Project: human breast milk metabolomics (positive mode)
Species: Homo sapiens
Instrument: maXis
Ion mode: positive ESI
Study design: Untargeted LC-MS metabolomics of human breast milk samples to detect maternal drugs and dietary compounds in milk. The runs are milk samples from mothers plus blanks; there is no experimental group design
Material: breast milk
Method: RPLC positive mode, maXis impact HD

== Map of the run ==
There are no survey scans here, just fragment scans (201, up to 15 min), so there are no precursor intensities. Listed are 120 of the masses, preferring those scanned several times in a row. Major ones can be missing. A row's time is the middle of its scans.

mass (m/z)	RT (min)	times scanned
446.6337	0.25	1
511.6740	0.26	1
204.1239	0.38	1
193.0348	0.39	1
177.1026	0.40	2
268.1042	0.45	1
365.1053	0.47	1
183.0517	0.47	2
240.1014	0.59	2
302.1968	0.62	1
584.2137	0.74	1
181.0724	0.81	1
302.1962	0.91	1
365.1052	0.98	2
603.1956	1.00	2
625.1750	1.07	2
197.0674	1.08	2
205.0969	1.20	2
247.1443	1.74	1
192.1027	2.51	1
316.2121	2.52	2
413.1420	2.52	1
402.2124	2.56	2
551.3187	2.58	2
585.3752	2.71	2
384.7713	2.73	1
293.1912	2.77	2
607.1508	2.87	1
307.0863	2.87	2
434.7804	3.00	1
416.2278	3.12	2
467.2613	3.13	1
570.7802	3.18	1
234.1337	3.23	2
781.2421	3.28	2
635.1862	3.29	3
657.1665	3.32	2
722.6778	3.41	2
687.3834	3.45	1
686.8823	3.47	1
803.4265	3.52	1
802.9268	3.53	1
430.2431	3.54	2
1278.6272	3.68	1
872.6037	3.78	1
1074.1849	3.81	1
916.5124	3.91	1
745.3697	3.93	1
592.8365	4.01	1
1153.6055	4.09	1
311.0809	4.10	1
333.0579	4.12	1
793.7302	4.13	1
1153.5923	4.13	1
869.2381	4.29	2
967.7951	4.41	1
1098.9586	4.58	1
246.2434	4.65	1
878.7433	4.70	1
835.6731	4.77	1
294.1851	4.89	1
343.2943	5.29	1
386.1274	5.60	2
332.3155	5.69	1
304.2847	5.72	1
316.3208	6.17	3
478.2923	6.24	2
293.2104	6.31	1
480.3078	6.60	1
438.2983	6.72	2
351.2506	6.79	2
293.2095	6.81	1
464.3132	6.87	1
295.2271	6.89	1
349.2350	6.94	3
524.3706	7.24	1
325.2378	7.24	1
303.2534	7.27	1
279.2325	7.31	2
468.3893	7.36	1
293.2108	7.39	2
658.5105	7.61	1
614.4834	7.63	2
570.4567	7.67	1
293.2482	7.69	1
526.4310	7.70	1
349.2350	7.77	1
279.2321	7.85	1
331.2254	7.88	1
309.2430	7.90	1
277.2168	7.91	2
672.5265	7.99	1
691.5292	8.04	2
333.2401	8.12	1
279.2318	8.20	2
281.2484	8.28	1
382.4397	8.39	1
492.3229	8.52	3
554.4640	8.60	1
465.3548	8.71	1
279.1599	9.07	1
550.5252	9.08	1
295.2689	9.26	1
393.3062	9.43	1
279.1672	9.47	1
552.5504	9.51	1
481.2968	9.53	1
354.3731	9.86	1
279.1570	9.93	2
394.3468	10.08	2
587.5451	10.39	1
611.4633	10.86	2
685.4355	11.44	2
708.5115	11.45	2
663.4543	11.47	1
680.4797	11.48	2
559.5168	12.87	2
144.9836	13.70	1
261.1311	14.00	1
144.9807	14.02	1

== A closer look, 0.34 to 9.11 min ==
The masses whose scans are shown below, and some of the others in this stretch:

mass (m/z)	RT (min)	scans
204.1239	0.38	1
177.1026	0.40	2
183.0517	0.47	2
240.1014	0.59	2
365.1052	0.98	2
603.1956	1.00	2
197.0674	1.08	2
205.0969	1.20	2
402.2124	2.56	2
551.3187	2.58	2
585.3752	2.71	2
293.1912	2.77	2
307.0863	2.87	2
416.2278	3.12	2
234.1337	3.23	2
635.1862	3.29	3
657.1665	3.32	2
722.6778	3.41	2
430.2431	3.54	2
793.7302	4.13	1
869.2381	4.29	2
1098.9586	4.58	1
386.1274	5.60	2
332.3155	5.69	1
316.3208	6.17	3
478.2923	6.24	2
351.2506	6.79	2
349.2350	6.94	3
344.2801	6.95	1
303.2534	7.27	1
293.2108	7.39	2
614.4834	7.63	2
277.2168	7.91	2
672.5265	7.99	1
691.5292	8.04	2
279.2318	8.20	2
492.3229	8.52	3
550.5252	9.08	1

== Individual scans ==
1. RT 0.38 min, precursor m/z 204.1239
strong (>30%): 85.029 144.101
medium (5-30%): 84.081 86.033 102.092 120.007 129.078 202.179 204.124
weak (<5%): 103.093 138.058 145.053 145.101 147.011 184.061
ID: Ion formula C9H18NO4+; adduct and structure open. Estimated probability 1.00.
Annotated peaks: 84.081 = C5H10N+; 85.029 = C4H5O2+; 102.092 = C5H12NO+; 144.101 = C7H14NO2+ (loss of C2H4O2); 204.124 = C9H18NO4+ (precursor)

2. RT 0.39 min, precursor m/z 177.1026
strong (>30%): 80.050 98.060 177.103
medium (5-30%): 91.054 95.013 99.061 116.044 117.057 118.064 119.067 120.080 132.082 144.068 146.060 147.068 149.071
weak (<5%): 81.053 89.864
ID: [M+H]+ of C10H12N2O, probably cotinine, CN1C(=O)CCC1c1cccnc1. Estimated probability 0.83. Likely class: Pyridines and derivatives.
Annotated peaks: 80.050 = C5H6N+ (piece *c1cccnc1); 91.054 = C7H7+ (loss of C3H6N2O); 98.060 = C5H8NO+ (piece *C1CCC(=O)N1C); 118.064 = C8H8N+ (loss of C2H5NO); 120.080 = C8H10N+ (loss of C2H3NO); 132.082 = C9H10N+ (loss of CH3NO); 146.060 = C9H8NO+ (loss of CH5N); 149.071 = C8H9N2O+ (loss of C2H4); 177.103 = C10H13N2O+ (precursor)
Ranked candidates for C10H12N2O [M+H]+: cotinine, CN1C(=O)CCC1c1cccnc1, p=83%; other, p=17%

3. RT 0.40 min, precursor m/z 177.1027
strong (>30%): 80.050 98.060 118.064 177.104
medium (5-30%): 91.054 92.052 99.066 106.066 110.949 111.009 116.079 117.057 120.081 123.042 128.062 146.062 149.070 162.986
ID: C10H13N2O+; most likely C10H12N2O as [M+H]+. No structure assigned. Estimated probability 0.95.
Annotated peaks: 80.050 = C5H6N+ (loss of C5H7NO); 91.054 = C7H7+ (loss of C3H6N2O); 98.060 = C5H8NO+ (loss of C5H5N); 106.066 = C7H8N+ (loss of C3H5NO); 120.081 = C8H10N+ (loss of C2H3NO); 177.104 = C10H13N2O+ (precursor)
Ranked candidates for C10H12N2O [M+H]+: cotinine, CN1C(=O)CCC1c1cccnc1, p=28%; other, p=72%

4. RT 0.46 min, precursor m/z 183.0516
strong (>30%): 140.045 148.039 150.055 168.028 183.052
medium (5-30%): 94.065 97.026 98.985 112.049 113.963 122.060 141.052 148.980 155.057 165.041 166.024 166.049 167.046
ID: Ion formula C6H7N4O3+; adduct and structure open. Estimated probability 1.00. Likely class: Imidazopyrimidines.
Annotated peaks: 140.045 = C5H6N3O2+ (loss of HNCO); 155.057 = C5H7N4O2+ (loss of CO); 165.041 = C6H5N4O2+ (loss of H2O); 166.024 = C6H4N3O3+ (loss of NH3); 183.052 = C6H7N4O3+ (precursor)

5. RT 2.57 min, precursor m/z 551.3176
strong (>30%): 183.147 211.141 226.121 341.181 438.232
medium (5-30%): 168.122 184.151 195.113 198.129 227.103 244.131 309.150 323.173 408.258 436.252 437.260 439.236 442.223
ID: C26H43N6O7+; most likely C26H42N6O7 as [M+H]+. No structure assigned. Estimated probability 0.94. Likely class: Polypeptides.
Annotated peaks: 195.113 = C10H15N2O2+; 198.129 = C14H16N+; 211.141 = C6H19N4O4+; 244.131 = C10H18N3O4+; 309.150 = C9H21N6O6+; 323.173 = C15H23N4O4+; 438.232 = C20H32N5O6+
Ranked candidates for C26H42N6O7 [M+H]+: CCC(C)C(N)C(=O)N1CCCC1C(=O)N1CCCC1C(=O)NC(CCC(N)=O)C(=O)N1CCCC1C(=O)O (in silico), p=8%; CC(C)CC(N)C(=O)N1CCCC1C(=O)N1CCCC1C(=O)NC(CCC(N)=O)C(=O)N1CCCC1C(=O)O (in silico), p=4%; other, p=88%

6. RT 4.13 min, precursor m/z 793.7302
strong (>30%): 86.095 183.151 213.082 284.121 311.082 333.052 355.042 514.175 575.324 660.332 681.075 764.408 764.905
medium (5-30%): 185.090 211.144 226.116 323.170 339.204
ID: Small ions: 86.095 C5H12N+. No confident formula. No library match.

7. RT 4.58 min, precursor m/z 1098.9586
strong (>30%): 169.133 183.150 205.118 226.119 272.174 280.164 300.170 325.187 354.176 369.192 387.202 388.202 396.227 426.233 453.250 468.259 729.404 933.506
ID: No confident formula. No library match.

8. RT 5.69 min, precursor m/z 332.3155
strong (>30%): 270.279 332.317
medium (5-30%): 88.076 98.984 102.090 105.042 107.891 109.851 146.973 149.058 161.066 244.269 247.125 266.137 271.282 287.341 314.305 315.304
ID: Best ion formula, uncertain: C19H42NO3+. Estimated probability 0.52.
Annotated peaks: 88.076 = C4H10NO+; 102.090 = C5H12NO+; 270.279 = C17H36NO+ (loss of C2H6O2); 314.305 = C19H40NO2+ (loss of H2O); 332.317 = C19H42NO3+ (precursor)

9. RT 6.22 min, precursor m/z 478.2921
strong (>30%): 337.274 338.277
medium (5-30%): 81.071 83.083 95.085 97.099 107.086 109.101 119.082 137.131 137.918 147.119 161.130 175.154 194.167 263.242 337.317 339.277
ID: Ion formula C23H45NO7P+; adduct and structure open. Estimated probability 0.97. Likely class: Glycerophospholipids.
Annotated peaks: 81.071 = C6H9+; 95.085 = C7H11+; 107.086 = C8H11+; 109.101 = C8H13+; 147.119 = C11H15+; 337.274 = C21H37O3+

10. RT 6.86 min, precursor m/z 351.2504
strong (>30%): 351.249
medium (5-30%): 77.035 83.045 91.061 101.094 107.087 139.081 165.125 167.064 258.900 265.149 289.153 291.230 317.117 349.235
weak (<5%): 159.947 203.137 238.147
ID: Losses from the precursor: C2H4O2 to 291.230. Small ions: 107.087 C8H11+. No confident formula. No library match.

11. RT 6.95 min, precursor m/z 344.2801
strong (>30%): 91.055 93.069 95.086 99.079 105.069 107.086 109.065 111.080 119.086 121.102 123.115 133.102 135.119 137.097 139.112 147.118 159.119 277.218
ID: Ranked ion formulas (unconfirmed): C19H38NO4+ 0.76. If C19H38NO4+: peaks explained: 277.218 C18H29O2+, 147.118 C11H15+, 139.112 C9H15O+, 137.097 C9H13O+, 135.119 C10H15+, 133.102 C10H13+, 121.102 C9H13+, 119.086 C9H11+, 111.080 C7H11O+, 109.065 C7H9O+, 107.086 C8H11+, 105.069 C8H9+, 99.079 C6H11O+, 95.086 C7H11+, 93.069 C7H9+, 91.055 C7H7+. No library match.

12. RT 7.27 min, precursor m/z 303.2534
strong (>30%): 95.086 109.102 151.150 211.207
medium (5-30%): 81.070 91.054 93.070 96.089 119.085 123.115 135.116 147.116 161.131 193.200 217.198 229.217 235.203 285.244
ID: C17H35O4+; most likely C17H34O4 as [M+H]+. No structure assigned. Estimated probability 0.98.
Annotated peaks: 81.070 = C6H9+; 91.054 = C7H7+; 93.070 = C7H9+; 95.086 = C7H11+; 109.102 = C8H13+; 119.085 = C9H11+; 135.116 = C10H15+; 147.116 = C11H15+; 151.150 = C11H19+; 161.131 = C12H17+; 211.207 = C14H27O+ (loss of C3H8O3); 217.198 = C16H25+; 229.217 = C14H29O2+ (loss of C3H6O2); 285.244 = C17H33O3+ (loss of H2O)

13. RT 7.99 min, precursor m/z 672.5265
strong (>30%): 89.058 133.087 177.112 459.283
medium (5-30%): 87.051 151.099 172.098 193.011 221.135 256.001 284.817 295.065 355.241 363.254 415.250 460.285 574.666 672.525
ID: Best ion formula, uncertain: C34H74NO11+. Estimated probability 0.59.
Annotated peaks: 89.058 = C4H9O2+; 133.087 = C6H13O3+; 172.098 = C8H14NO3+; 177.112 = C8H17O4+; 221.135 = C17H17+; 363.254 = C22H35O4+; 459.283 = C20H43O11+; 672.525 = C34H74NO11+ (precursor)
Ranked candidates for C34H70O11 [M+NH4]+: CCCCCCCCCCCCCCOCCOCCOCCOCCOCCOCCOCCOCCOCCOCCO, p=23%; other, p=77%

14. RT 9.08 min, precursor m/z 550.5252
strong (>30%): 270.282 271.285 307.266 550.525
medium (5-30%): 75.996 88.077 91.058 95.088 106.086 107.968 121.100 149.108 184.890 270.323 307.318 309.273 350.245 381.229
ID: Small ions: 106.086 C4H12NO2+, 88.077 C4H10NO+. Ranked ion formulas (unconfirmed): C35H68NO3+ 0.15. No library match.

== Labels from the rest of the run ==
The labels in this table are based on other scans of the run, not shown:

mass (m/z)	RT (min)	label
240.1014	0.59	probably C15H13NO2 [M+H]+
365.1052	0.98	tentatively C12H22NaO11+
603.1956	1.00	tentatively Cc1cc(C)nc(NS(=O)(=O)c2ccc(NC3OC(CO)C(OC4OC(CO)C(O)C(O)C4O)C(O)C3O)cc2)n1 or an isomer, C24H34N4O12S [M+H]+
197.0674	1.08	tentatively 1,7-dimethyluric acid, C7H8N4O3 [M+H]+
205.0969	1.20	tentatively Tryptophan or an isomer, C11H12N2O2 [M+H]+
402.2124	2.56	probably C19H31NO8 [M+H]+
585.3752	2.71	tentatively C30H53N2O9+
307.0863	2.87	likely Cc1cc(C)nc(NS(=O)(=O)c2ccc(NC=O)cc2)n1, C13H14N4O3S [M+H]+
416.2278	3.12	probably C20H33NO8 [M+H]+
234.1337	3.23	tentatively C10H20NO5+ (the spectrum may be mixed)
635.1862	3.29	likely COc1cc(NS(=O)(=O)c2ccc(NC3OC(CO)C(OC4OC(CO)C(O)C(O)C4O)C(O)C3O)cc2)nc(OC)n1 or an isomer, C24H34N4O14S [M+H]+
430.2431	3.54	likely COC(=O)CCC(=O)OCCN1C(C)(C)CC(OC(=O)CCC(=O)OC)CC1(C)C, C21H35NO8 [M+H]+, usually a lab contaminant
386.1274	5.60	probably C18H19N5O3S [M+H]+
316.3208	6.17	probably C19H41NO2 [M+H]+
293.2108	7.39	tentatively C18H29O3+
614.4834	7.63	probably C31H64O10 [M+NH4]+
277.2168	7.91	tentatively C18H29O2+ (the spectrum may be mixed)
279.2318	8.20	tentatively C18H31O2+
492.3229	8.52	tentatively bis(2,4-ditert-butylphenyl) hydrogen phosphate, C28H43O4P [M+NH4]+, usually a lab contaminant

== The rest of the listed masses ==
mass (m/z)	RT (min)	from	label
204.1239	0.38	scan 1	C9H18NO4+
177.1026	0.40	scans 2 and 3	likely cotinine, C10H12N2O [M+H]+
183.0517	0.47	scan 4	C6H7N4O3+
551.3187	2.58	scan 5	probably C26H42N6O7 [M+H]+
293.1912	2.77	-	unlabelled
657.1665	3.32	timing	probably [M+Na]+ of the molecule that gives 635.1862 (C24H34N4O14S)
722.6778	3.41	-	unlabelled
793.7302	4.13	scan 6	unlabelled
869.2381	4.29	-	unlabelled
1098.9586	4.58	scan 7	unlabelled
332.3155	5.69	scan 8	tentatively C19H42NO3+
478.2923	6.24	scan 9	C23H45NO7P+
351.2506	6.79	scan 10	unlabelled
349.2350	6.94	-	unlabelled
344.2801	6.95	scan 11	unlabelled
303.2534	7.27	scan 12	probably C17H34O4 [M+H]+
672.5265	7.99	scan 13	tentatively C34H74NO11+
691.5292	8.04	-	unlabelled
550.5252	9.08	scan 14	unlabelled

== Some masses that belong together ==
- At 3.29 min, 2 masses probably come from one molecule, likely COc1cc(NS(=O)(=O)c2ccc(NC3OC(CO)C(OC4OC(CO)C(O)C(O)C4O)C(O)C3O)cc2)nc(OC)n1 or an isomer (C24H34N4O14S): 635.1862 [M+H]+ and 657.1665 [M+Na]+.